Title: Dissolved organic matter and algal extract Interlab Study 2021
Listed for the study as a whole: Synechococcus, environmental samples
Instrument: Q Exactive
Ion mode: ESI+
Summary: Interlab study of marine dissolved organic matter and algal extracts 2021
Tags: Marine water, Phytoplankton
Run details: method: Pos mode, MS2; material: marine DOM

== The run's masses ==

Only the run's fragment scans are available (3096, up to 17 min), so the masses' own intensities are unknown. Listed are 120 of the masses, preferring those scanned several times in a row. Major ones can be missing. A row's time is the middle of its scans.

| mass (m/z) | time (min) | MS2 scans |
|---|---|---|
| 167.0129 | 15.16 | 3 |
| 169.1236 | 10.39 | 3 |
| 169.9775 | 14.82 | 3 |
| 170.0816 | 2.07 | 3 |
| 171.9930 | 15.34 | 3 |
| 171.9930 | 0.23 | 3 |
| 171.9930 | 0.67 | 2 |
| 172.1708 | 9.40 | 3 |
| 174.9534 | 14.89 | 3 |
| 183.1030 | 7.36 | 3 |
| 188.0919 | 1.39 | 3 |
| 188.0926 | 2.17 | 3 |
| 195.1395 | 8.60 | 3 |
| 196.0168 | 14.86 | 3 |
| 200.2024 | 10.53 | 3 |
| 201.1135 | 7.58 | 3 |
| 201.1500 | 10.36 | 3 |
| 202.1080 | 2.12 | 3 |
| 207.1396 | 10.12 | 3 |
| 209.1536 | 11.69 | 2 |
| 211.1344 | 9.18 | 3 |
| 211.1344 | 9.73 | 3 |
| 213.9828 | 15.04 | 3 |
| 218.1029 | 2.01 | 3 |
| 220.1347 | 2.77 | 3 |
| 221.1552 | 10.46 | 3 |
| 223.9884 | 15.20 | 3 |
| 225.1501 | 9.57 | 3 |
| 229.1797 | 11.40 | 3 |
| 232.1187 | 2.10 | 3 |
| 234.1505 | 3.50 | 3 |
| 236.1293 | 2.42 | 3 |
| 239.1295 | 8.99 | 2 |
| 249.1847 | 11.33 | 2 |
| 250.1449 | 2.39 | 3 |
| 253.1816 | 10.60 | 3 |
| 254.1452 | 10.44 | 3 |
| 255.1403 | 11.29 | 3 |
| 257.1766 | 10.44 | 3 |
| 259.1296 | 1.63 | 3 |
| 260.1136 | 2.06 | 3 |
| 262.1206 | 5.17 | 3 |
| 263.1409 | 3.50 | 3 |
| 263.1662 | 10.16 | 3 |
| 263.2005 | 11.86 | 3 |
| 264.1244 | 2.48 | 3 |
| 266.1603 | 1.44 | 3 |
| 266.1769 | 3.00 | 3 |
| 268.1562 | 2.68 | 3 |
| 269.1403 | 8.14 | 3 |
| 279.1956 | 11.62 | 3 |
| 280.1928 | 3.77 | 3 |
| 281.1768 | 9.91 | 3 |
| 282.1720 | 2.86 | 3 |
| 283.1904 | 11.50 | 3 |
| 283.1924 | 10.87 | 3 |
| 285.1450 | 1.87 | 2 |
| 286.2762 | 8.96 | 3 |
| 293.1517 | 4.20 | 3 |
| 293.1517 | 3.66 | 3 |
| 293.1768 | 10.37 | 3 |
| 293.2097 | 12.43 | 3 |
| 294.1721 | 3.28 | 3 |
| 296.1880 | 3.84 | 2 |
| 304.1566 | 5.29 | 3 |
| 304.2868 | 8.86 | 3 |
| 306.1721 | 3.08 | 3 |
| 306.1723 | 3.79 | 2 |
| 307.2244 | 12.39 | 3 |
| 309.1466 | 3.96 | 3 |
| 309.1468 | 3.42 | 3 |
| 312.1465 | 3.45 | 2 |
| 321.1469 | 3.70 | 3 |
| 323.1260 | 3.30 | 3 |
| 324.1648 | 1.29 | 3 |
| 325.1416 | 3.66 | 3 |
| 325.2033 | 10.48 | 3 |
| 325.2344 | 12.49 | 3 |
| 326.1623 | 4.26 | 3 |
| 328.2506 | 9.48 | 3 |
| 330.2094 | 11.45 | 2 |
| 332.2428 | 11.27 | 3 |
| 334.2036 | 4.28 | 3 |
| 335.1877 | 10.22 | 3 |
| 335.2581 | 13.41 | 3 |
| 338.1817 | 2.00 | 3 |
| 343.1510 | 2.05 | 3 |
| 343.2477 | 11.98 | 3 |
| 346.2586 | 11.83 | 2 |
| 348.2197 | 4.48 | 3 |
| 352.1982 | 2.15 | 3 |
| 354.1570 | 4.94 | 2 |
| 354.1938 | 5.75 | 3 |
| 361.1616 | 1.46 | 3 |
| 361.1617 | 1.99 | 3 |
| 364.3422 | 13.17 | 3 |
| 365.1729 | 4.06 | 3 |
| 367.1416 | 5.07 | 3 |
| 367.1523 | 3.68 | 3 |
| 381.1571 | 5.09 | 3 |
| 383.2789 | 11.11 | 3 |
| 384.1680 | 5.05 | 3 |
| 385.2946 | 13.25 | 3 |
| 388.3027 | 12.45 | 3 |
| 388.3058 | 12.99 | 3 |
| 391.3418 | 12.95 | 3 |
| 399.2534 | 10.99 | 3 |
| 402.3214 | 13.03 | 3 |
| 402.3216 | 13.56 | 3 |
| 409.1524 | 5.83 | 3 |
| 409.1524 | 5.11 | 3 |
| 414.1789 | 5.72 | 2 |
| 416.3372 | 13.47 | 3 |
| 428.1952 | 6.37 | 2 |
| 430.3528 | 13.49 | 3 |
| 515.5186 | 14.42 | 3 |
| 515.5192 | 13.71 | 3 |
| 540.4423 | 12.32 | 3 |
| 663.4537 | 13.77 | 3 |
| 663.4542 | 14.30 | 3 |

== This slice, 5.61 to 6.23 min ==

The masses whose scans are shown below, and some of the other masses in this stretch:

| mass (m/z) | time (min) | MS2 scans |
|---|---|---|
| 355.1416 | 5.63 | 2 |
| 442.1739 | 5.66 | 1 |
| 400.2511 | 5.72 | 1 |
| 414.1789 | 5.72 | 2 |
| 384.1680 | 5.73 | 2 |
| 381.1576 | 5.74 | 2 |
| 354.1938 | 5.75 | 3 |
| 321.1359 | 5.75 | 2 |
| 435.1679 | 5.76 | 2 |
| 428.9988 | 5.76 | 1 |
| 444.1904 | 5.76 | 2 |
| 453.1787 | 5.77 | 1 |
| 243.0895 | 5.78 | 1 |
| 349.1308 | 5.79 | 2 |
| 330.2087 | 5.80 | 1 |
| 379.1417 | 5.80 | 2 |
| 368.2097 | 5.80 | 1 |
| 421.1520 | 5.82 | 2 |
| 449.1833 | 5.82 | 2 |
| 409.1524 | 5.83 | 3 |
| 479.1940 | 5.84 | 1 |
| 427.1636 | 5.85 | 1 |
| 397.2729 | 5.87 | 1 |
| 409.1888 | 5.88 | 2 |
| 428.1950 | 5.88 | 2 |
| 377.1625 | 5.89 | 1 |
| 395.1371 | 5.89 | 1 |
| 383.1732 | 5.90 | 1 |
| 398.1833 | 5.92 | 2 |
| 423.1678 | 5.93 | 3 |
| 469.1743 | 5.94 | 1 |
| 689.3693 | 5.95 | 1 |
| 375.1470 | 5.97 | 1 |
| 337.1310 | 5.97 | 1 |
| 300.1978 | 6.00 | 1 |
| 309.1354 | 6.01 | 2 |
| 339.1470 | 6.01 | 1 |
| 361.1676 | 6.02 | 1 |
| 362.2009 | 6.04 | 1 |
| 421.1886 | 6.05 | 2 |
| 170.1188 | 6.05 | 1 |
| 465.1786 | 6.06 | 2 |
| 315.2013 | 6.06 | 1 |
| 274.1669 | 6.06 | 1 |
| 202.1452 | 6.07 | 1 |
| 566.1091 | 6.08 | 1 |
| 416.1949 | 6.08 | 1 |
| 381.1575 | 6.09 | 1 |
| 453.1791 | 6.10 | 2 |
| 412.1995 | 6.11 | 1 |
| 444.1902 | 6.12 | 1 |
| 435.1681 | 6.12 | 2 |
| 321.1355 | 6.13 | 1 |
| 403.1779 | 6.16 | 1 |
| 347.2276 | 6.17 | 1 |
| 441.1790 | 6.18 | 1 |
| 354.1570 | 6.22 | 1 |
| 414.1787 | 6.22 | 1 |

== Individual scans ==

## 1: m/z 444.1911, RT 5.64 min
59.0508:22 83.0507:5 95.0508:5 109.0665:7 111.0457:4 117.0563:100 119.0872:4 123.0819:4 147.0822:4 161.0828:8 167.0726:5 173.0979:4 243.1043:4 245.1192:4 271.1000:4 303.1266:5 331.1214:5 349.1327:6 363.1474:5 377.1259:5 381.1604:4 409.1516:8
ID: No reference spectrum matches. Candidate ion formulas, none certain: C20H30NO10+, score 0.24. Low-mass fragments fit 117.0563 C5H9O3+, 109.0665 C7H9O+, 95.0508 C6H7O+, 83.0507 C5H7O+.

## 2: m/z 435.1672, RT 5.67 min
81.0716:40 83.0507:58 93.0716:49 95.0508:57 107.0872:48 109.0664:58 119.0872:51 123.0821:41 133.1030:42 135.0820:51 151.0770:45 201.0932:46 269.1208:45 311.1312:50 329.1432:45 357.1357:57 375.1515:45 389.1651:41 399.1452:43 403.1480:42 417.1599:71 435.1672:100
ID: C22H27O9+; most likely C22H26O9 as [M+H]+. No structure assigned.
Annotated peaks:
  81.0716 C6H9+
  83.0507 C5H7O+
  93.0716 C7H9+
  95.0508 C6H7O+
  107.0872 C8H11+
  109.0664 C7H9O+
  119.0872 C9H11+
  151.0770 C9H11O2+
  201.0932 C13H13O2+
  269.1208 C17H17O3+
  311.1312 C19H19O4+
  329.1432 C19H21O5+
  357.1357 C20H21O6+
  389.1651 C21H25O7+
  417.1599 C22H25O8+
  435.1672 C22H27O9+ (precursor)

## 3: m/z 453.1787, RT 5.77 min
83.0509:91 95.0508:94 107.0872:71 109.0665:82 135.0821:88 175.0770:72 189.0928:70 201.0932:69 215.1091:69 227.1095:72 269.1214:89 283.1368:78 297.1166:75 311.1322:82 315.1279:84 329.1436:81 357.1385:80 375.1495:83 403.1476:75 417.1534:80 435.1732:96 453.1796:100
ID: Ion formula probably C22H29O10+.
Annotated peaks:
  83.0509 C5H7O+
  95.0508 C6H7O+
  107.0872 C8H11+
  109.0665 C7H9O+
  175.0770 C11H11O2+
  189.0928 C12H13O2+
  201.0932 C13H13O2+
  215.1091 C14H15O2+
  227.1095 C15H15O2+
  269.1214 C17H17O3+
  283.1368 C18H19O3+
  311.1322 C19H19O4+
  329.1436 C19H21O5+
  357.1385 C20H21O6+
  375.1495 C20H23O7+
  453.1796 C22H29O10+ (precursor)

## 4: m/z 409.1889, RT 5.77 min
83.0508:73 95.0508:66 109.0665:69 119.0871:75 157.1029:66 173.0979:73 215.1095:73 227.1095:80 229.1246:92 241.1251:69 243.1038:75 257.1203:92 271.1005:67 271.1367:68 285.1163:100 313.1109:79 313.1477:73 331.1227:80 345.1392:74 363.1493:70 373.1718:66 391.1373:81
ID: Ion formula probably C21H29O8+.
Annotated peaks:
  83.0508 C5H7O+
  95.0508 C6H7O+
  109.0665 C7H9O+
  119.0871 C9H11+
  157.1029 C12H13+
  173.0979 C12H13O+
  215.1095 C14H15O2+
  227.1095 C15H15O2+
  229.1246 C15H17O2+
  241.1251 C16H17O2+
  243.1038 C15H15O3+
  257.1203 C16H17O3+
  271.1367 C17H19O3+
  313.1109 C18H17O5+
  313.1477 C19H21O4+
  331.1227 C18H19O6+
  363.1493 C19H23O7+

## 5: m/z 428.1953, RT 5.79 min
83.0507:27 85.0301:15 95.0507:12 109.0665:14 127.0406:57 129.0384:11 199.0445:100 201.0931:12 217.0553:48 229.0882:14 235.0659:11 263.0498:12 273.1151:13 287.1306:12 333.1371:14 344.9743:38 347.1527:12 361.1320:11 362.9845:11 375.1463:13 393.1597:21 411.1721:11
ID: The ion is C20H30NO9+.
Annotated peaks:
  83.0507 C5H7O+
  85.0301 C4H5O2+
  95.0507 C6H7O+
  109.0665 C7H9O+
  127.0406 C6H7O3+
  201.0931 C13H13O2+
  229.0882 C14H13O3+
  235.0659 C15H9NO2+•
  287.1306 C17H19O4+
  333.1371 C18H21O6+
  347.1527 C19H23O6+
  361.1320 C19H21O7+
  375.1463 C20H23O7+
  393.1597 C20H25O8+

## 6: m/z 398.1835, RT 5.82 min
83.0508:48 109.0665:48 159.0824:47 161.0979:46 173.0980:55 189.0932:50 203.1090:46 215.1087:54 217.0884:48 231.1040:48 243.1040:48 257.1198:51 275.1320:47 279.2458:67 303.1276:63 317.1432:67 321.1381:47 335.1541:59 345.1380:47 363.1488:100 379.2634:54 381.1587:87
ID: Ion formula probably C19H28NO8+.
Annotated peaks:
  83.0508 C5H7O+
  109.0665 C7H9O+
  159.0824 C11H11O+
  161.0979 C11H13O+
  173.0980 C12H13O+
  189.0932 C12H13O2+
  203.1090 C13H15O2+
  215.1087 C14H15O2+
  217.0884 C13H13O3+
  231.1040 C14H15O3+
  257.1198 C16H17O3+
  275.1320 C16H19O4+
  303.1276 C17H19O5+
  317.1432 C18H21O5+
  321.1381 C17H21O6+
  335.1541 C18H23O6+
  345.1380 C19H21O6+
  363.1488 C19H23O7+
  381.1587 C19H25O8+
Candidates for C19H24O8 [M+NH4]+, with the chance of each:
  3,15-Diacetyldeoxynivalenol, CC(=O)OCC12C(C=C(C)C(=O)C1O)OC1C(OC(C)=O)CC2(C)C12CO2 (9%)
  8-Oxodiacetoxyscirpenol, CC(=O)OCC12CC(=O)C(C)=CC1OC1C(O)C(OC(C)=O)C2(C)C12CO2 (8%)
  CC(=O)OCC12C(C=C(C)C(=O)C1O)OC1C(O)C(C(C)=O)C2(C)C12CO2 (5%)
  none of these (78%)

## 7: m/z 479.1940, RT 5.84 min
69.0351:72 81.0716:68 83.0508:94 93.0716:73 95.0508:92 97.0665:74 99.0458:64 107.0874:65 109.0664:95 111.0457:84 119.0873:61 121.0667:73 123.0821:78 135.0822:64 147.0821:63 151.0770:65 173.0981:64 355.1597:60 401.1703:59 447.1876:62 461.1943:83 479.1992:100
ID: C24H31O10+; most likely C24H30O10 as [M+H]+. No structure assigned.
Annotated peaks:
  69.0351 C4H5O+
  81.0716 C6H9+
  83.0508 C5H7O+
  93.0716 C7H9+
  95.0508 C6H7O+
  97.0665 C6H9O+
  99.0458 C5H7O2+
  107.0874 C8H11+
  109.0664 C7H9O+
  111.0457 C6H7O2+
  119.0873 C9H11+
  121.0667 C8H9O+
  147.0821 C10H11O+
  151.0770 C9H11O2+
  173.0981 C12H13O+
  355.1597 C21H23O5+
  479.1992 C24H31O10+ (precursor)

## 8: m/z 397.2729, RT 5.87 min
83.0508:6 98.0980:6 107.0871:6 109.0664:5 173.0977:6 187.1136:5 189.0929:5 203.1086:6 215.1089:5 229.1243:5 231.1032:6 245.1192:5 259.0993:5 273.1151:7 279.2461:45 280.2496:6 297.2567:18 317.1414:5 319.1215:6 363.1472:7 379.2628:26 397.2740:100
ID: Ion C21H37N2O5+; neutral C21H36N2O5, RDBE 5; structure open.
Annotated peaks:
  83.0508 C5H7O+
  98.0980 C6H12N+
  107.0871 C8H11+
  109.0664 C7H9O+
  173.0977 C12H13O+
  187.1136 C13H15O+
  189.0929 C12H13O2+
  203.1086 C13H15O2+
  215.1089 C14H15O2+
  279.2461 C17H31N2O+
  297.2567 C17H33N2O2+
  379.2628 C21H35N2O4+
  397.2740 C21H37N2O5+ (precursor)

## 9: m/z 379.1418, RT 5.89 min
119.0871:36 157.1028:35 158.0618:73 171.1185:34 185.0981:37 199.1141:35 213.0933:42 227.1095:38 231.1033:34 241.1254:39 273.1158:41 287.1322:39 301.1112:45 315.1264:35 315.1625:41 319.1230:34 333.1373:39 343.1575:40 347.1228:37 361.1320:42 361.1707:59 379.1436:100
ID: The ion is C19H23O8+.
Annotated peaks:
  119.0871 C9H11+
  157.1028 C12H13+
  171.1185 C13H15+
  185.0981 C13H13O+
  199.1141 C14H15O+
  213.0933 C14H13O2+
  227.1095 C15H15O2+
  231.1033 C14H15O3+
  241.1254 C16H17O2+
  273.1158 C16H17O4+
  287.1322 C17H19O4+
  301.1112 C17H17O5+
  315.1264 C18H19O5+
  333.1373 C18H21O6+
  361.1320 C19H21O7+
  379.1436 C19H23O8+ (precursor)

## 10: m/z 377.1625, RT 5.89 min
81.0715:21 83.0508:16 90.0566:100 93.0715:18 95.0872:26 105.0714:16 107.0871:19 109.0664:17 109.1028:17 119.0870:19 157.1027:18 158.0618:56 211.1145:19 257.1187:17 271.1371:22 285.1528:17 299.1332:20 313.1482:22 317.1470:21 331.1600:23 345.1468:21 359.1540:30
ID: C20H25O7+; most likely C20H24O7 as [M+H]+. No structure assigned.
Annotated peaks:
  81.0715 C6H9+
  83.0508 C5H7O+
  93.0715 C7H9+
  95.0872 C7H11+
  105.0714 C8H9+
  107.0871 C8H11+
  109.0664 C7H9O+
  109.1028 C8H13+
  119.0870 C9H11+
  157.1027 C12H13+
  211.1145 C15H15O+
  271.1371 C17H19O3+
  285.1528 C18H21O3+
  313.1482 C19H21O4+
  359.1540 C20H23O6+

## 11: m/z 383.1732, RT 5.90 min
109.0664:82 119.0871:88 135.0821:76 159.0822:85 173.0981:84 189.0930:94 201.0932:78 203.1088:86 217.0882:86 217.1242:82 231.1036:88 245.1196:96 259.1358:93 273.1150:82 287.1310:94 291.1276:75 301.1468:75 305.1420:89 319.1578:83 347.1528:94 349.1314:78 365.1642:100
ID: C19H27O8+; most likely C19H26O8 as [M+H]+. No structure assigned.
Annotated peaks:
  109.0664 C7H9O+
  119.0871 C9H11+
  159.0822 C11H11O+
  173.0981 C12H13O+
  189.0930 C12H13O2+
  201.0932 C13H13O2+
  203.1088 C13H15O2+
  217.0882 C13H13O3+
  217.1242 C14H17O2+
  231.1036 C14H15O3+
  245.1196 C15H17O3+
  259.1358 C16H19O3+
  273.1150 C16H17O4+
  287.1310 C17H19O4+
  301.1468 C18H21O4+
  305.1420 C17H21O5+
  319.1578 C18H23O5+
  347.1528 C19H23O6+
  349.1314 C18H21O7+
  365.1642 C19H25O7+

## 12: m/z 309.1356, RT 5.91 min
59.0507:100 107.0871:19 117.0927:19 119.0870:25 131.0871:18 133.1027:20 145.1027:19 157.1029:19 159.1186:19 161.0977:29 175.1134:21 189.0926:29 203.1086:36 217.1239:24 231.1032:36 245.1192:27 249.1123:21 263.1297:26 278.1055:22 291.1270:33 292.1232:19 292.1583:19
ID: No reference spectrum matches. No confident formula. Precursor loses H2O to 291.1270, CH2O2 + H2O to 245.1192. Low-mass fragments fit 159.1186 C12H15+, 157.1029 C12H13+, 131.0871 C10H11+, 119.0870 C9H11+, 117.0927 C6H13O2+, 107.0871 C8H11+.

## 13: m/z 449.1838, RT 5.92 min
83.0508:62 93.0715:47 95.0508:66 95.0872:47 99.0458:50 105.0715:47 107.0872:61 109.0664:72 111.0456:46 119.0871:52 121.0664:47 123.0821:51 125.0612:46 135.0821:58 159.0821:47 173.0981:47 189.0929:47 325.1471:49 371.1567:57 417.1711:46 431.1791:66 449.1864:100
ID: C23H29O9+; most likely C23H28O9 as [M+H]+. No structure assigned.
Annotated peaks:
  83.0508 C5H7O+
  93.0715 C7H9+
  95.0508 C6H7O+
  95.0872 C7H11+
  99.0458 C5H7O2+
  105.0715 C8H9+
  107.0872 C8H11+
  109.0664 C7H9O+
  111.0456 C6H7O2+
  119.0871 C9H11+
  121.0664 C8H9O+
  125.0612 C7H9O2+
  159.0821 C11H11O+
  173.0981 C12H13O+
  189.0929 C12H13O2+
  325.1471 C20H21O4+
  449.1864 C23H29O9+ (precursor)

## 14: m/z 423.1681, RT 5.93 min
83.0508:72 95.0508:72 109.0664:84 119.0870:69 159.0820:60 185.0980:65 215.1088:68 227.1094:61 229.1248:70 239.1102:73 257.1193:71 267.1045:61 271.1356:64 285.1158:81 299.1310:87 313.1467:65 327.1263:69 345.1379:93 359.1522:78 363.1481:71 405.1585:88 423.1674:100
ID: C21H27O9+; most likely C21H26O9 as [M+H]+. No structure assigned.
Annotated peaks:
  83.0508 C5H7O+
  95.0508 C6H7O+
  109.0664 C7H9O+
  119.0870 C9H11+
  159.0820 C11H11O+
  185.0980 C13H13O+
  215.1088 C14H15O2+
  227.1094 C15H15O2+
  229.1248 C15H17O2+
  239.1102 C16H15O2+
  257.1193 C16H17O3+
  271.1356 C17H19O3+
  285.1158 C17H17O4+
  299.1310 C18H19O4+
  313.1467 C19H21O4+
  327.1263 C19H19O5+
  345.1379 C19H21O6+
  359.1522 C20H23O6+
  363.1481 C19H23O7+
  405.1585 C21H25O8+
  423.1674 C21H27O9+ (precursor)

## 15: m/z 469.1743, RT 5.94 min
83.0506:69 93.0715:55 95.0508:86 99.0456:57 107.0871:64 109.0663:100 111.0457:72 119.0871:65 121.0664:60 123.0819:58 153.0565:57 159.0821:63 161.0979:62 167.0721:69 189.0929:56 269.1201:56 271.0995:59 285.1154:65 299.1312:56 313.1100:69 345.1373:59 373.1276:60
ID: C22H29O11+; most likely C22H28O11 as [M+H]+. No structure assigned.
Annotated peaks:
  83.0506 C5H7O+
  93.0715 C7H9+
  95.0508 C6H7O+
  99.0456 C5H7O2+
  107.0871 C8H11+
  109.0663 C7H9O+
  111.0457 C6H7O2+
  119.0871 C9H11+
  121.0664 C8H9O+
  153.0565 C8H9O3+
  159.0821 C11H11O+
  161.0979 C11H13O+
  167.0721 C9H11O3+
  189.0929 C12H13O2+
  269.1201 C17H17O3+
  271.0995 C16H15O4+
  285.1154 C17H17O4+
  299.1312 C18H19O4+
  345.1373 C19H21O6+

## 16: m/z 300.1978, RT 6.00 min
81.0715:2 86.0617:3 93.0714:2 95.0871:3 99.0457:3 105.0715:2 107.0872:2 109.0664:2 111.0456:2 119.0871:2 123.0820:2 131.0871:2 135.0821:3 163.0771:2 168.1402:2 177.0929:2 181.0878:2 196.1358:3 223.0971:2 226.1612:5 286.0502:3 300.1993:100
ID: The ion is C19H26NO2+.
Annotated peaks:
  81.0715 C6H9+
  86.0617 C4H8NO+
  93.0714 C7H9+
  95.0871 C7H11+
  99.0457 C5H7O2+
  105.0715 C8H9+
  107.0872 C8H11+
  109.0664 C7H9O+
  111.0456 C6H7O2+
  119.0871 C9H11+
  131.0871 C10H11+
  163.0771 C10H11O2+
  168.1402 C10H18NO+
  177.0929 C11H13O2+
  196.1358 C11H18NO2+
  226.1612 C16H20N+
  300.1993 C19H26NO2+ (precursor)

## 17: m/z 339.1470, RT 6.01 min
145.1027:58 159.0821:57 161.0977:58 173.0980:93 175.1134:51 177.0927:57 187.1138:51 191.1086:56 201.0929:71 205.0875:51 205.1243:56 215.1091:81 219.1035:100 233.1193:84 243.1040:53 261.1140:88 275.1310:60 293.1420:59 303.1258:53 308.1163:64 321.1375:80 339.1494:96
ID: C17H23O7+; most likely C17H22O7 as [M+H]+. No structure assigned.
Annotated peaks:
  159.0821 C11H11O+
  161.0977 C11H13O+
  173.0980 C12H13O+
  175.1134 C12H15O+
  177.0927 C11H13O2+
  187.1138 C13H15O+
  191.1086 C12H15O2+
  201.0929 C13H13O2+
  205.0875 C12H13O3+
  205.1243 C13H17O2+
  215.1091 C14H15O2+
  219.1035 C13H15O3+
  233.1193 C14H17O3+
  243.1040 C15H15O3+
  261.1140 C15H17O4+
  275.1310 C16H19O4+
  293.1420 C16H21O5+
  303.1258 C17H19O5+
  321.1375 C17H21O6+
  339.1494 C17H23O7+ (precursor)

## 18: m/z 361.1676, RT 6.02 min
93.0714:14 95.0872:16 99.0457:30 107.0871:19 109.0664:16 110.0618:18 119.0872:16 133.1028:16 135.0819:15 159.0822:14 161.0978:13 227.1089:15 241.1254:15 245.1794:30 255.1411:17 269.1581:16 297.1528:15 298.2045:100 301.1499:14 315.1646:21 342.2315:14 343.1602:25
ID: C20H25O6+; most likely C20H24O6 as [M+H]+. No structure assigned.
Annotated peaks:
  93.0714 C7H9+
  95.0872 C7H11+
  99.0457 C5H7O2+
  107.0871 C8H11+
  109.0664 C7H9O+
  119.0872 C9H11+
  159.0822 C11H11O+
  161.0978 C11H13O+
  227.1089 C15H15O2+
  241.1254 C16H17O2+
  255.1411 C17H19O2+
  297.1528 C19H21O3+
Candidates for C20H24O6 [M+H]+, with the chance of each:
  Triptolide, CC(C)C12OC1C1OC13C1(C)CCC4=C(COC4=O)C1CC1OC13C2O (10%)
  none of these (90%)

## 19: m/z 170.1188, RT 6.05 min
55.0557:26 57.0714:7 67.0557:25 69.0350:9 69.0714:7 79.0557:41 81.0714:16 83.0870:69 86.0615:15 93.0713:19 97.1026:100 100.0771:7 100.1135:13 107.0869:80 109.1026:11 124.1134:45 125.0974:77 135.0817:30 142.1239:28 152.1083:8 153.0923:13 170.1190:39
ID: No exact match. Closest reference: Azelaic acid, O=C(O)CCCCCCCC(=O)O ([M+H-H2O]+ 171.1016), shifted by -0.9840 (+HN -O). Ion formula C9H16NO2+. The link is tentative.
Annotated peaks:
  55.0557 C4H7+
  67.0557 C5H7+
  69.0350 C4H5O+
  69.0714 C5H9+
  79.0557 C6H7+
  81.0714 C6H9+
  83.0870 C6H11+
  93.0713 C7H9+
  97.1026 C7H13+
  100.1135 C6H14N+
  107.0869 C8H11+
  124.1134 C8H14N+
  125.0974 C8H13O+
  152.1083 C9H14NO+
  153.0923 C9H13O2+
  170.1190 C9H16NO2+ (precursor)

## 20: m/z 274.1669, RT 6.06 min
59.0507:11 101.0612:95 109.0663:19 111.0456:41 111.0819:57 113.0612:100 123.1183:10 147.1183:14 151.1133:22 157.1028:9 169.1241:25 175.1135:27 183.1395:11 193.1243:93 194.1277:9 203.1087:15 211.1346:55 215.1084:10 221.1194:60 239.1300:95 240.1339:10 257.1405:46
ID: The ion is C13H24NO5+.
Annotated peaks:
  59.0507 C3H7O+
  101.0612 C5H9O2+
  109.0663 C7H9O+
  111.0456 C6H7O2+
  111.0819 C7H11O+
  113.0612 C6H9O2+
  123.1183 C9H15+
  147.1183 C11H15+
  151.1133 C10H15O+
  157.1028 C12H13+
  169.1241 C10H17O2+
  175.1135 C12H15O+
  183.1395 C11H19O2+
  193.1243 C12H17O2+
  203.1087 C13H15O2+
  211.1346 C12H19O3+
  221.1194 C13H17O3+
  239.1300 C13H19O4+
  257.1405 C13H21O5+

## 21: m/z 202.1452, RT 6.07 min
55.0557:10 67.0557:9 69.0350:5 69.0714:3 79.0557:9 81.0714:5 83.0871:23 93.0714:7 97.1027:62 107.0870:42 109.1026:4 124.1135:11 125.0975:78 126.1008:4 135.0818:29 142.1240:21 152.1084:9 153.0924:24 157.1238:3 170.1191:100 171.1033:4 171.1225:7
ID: C10H20NO3+; most likely C10H19NO3 as [M+H]+. No structure assigned.
Annotated peaks:
  55.0557 C4H7+
  67.0557 C5H7+
  69.0350 C4H5O+
  79.0557 C6H7+
  81.0714 C6H9+
  83.0871 C6H11+
  93.0714 C7H9+
  97.1027 C7H13+
  107.0870 C8H11+
  124.1135 C8H14N+
  125.0975 C8H13O+
  142.1240 C8H16NO+
  152.1084 C9H14NO+
  153.0924 C9H13O2+
  170.1191 C9H16NO2+
Candidates for C10H19NO3 [M+H]+, with the chance of each:
  methyl 9-amino-9-oxononanoate, COC(=O)CCCCCCCC(N)=O (42%)
  10-amino-10-oxodecanoic acid, NC(=O)CCCCCCCCC(=O)O (3%)
  8-amino-3,6-dimethyl-8-oxooctanoic acid, CC(CCC(C)CC(=O)O)CC(N)=O (3%)
  none of these (52%)

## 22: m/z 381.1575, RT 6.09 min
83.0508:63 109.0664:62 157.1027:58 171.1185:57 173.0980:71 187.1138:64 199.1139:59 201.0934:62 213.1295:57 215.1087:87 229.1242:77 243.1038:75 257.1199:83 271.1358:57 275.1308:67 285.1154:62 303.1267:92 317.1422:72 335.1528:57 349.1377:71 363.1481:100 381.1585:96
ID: The ion is C19H25O8+.
Annotated peaks:
  83.0508 C5H7O+
  109.0664 C7H9O+
  157.1027 C12H13+
  171.1185 C13H15+
  173.0980 C12H13O+
  187.1138 C13H15O+
  199.1139 C14H15O+
  201.0934 C13H13O2+
  213.1295 C15H17O+
  215.1087 C14H15O2+
  229.1242 C15H17O2+
  243.1038 C15H15O3+
  257.1199 C16H17O3+
  271.1358 C17H19O3+
  275.1308 C16H19O4+
  285.1154 C17H17O4+
  303.1267 C17H19O5+
  317.1422 C18H21O5+
  335.1528 C18H23O6+
  363.1481 C19H23O7+
  381.1585 C19H25O8+ (precursor)

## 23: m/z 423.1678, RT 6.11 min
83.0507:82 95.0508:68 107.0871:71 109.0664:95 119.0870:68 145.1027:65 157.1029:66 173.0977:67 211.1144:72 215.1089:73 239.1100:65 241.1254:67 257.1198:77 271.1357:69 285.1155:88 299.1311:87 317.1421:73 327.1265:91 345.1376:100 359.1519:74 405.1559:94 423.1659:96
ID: The ion is C21H27O9+.
Annotated peaks:
  83.0507 C5H7O+
  95.0508 C6H7O+
  107.0871 C8H11+
  109.0664 C7H9O+
  119.0870 C9H11+
  157.1029 C12H13+
  173.0977 C12H13O+
  211.1144 C15H15O+
  215.1089 C14H15O2+
  239.1100 C16H15O2+
  241.1254 C16H17O2+
  257.1198 C16H17O3+
  271.1357 C17H19O3+
  285.1155 C17H17O4+
  299.1311 C18H19O4+
  317.1421 C18H21O5+
  327.1265 C19H19O5+
  345.1376 C19H21O6+
  359.1519 C20H23O6+
  423.1659 C21H27O9+ (precursor)

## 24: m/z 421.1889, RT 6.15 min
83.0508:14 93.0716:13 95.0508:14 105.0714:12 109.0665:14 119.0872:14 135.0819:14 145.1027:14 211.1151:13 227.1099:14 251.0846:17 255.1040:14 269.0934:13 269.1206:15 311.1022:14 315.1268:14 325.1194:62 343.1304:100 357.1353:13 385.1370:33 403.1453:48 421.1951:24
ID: Ion formula probably C22H29O8+. This scan alone may not settle the call.
Annotated peaks:
  83.0508 C5H7O+
  93.0716 C7H9+
  95.0508 C6H7O+
  105.0714 C8H9+
  109.0665 C7H9O+
  119.0872 C9H11+
  211.1151 C15H15O+
  227.1099 C15H15O2+
  255.1040 C16H15O3+
  269.1206 C17H17O3+
  315.1268 C18H19O5+
  421.1951 C22H29O8+ (precursor)

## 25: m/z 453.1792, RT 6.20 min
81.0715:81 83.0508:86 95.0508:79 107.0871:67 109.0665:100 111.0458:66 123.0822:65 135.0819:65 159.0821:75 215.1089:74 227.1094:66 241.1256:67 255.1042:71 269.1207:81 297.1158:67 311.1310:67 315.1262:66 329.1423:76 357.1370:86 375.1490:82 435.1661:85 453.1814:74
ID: C22H29O10+; most likely C22H28O10 as [M+H]+. No structure assigned.
Annotated peaks:
  81.0715 C6H9+
  83.0508 C5H7O+
  95.0508 C6H7O+
  107.0871 C8H11+
  109.0665 C7H9O+
  111.0458 C6H7O2+
  159.0821 C11H11O+
  215.1089 C14H15O2+
  227.1094 C15H15O2+
  241.1256 C16H17O2+
  255.1042 C16H15O3+
  269.1207 C17H17O3+
  311.1310 C19H19O4+
  315.1262 C18H19O5+
  329.1423 C19H21O5+
  357.1370 C20H21O6+
  375.1490 C20H23O7+
  453.1814 C22H29O10+ (precursor)

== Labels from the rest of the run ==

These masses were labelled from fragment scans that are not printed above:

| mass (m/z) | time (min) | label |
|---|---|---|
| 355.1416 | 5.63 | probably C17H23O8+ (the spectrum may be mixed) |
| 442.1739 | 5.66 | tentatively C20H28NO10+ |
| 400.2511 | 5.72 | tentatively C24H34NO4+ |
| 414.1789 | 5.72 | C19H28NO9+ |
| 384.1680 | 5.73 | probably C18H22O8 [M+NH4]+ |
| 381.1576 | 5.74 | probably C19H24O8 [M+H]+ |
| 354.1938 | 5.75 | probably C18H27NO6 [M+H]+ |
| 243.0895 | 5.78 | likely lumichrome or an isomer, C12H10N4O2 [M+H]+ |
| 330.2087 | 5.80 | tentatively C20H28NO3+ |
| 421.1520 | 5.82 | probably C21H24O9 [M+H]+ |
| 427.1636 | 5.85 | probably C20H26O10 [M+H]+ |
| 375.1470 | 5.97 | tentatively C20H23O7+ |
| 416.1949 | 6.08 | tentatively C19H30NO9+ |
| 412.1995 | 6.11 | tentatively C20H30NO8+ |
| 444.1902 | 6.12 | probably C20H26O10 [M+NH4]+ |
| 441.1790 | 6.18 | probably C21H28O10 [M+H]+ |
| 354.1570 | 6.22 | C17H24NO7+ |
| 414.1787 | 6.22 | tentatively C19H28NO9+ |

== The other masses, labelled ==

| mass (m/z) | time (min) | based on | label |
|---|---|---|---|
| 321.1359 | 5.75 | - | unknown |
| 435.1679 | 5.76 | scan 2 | probably C22H26O9 [M+H]+ |
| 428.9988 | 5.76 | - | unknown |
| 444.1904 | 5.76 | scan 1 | unknown |
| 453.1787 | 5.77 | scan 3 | tentatively C22H29O10+ |
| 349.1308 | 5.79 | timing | probably [M+H-H2O]+ of the molecule that gives 384.1680 (C18H22O8) |
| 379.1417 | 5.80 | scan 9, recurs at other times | C19H23O8+ (perhaps background, or a peak's tail) |
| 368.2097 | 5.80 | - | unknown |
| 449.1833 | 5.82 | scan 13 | probably C23H28O9 [M+H]+ |
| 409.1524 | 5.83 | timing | probably [M+H-H2O]+ of the molecule that gives 427.1636 (C20H26O10) |
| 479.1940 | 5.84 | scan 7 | probably C24H30O10 [M+H]+ |
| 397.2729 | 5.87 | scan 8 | C21H37N2O5+ |
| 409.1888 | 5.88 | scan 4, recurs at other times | tentatively C21H29O8+ (perhaps background, or a peak's tail) |
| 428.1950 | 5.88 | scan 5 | C20H30NO9+ |
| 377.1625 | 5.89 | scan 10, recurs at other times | probably C20H24O7 [M+H]+ (perhaps background, or a peak's tail) |
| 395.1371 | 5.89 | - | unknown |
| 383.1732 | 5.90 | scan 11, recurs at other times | probably C19H26O8 [M+H]+ (perhaps background, or a peak's tail) |
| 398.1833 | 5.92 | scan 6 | tentatively C19H28NO8+ |
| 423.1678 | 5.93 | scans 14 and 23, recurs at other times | probably C21H26O9 [M+H]+ (perhaps background, or a peak's tail) |
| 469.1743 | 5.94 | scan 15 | probably C22H28O11 [M+H]+ |
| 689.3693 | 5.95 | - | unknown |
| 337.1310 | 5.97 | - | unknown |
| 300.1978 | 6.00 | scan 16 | C19H26NO2+ |
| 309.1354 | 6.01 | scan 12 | unknown |
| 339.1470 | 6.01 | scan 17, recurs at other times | probably C17H22O7 [M+H]+ (perhaps background, or a peak's tail) |
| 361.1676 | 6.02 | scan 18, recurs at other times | probably C20H24O6 [M+H]+ (perhaps background, or a peak's tail) |
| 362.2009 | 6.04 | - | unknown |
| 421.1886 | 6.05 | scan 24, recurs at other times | tentatively C22H29O8+ (perhaps background, or a peak's tail) |
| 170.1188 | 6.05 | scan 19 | C9H16NO2+ |
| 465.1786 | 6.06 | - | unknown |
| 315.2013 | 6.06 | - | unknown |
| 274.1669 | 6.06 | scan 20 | C13H24NO5+ |
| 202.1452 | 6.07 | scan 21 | probably C10H19NO3 [M+H]+ |
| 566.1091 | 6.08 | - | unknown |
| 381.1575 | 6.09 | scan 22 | C19H25O8+ |
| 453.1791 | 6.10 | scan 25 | probably C22H28O10 [M+H]+ |
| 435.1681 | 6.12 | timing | probably [M+H-H2O]+ of the molecule that gives 453.1791 (C22H28O10) |
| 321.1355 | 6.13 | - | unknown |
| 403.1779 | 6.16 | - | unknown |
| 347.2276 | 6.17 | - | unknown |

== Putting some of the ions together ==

- At 5.73 min, 2 masses probably come from one molecule, C18H22O8: 384.1680 [M+NH4]+ and 349.1308 [M+H-H2O]+.
- At 5.85 min, 2 masses probably come from one molecule, C20H26O10: 427.1636 [M+H]+ and 409.1524 [M+H-H2O]+.
- At 6.10 min, 2 masses probably come from one molecule, C22H28O10: 453.1791 [M+H]+ and 435.1681 [M+H-H2O]+.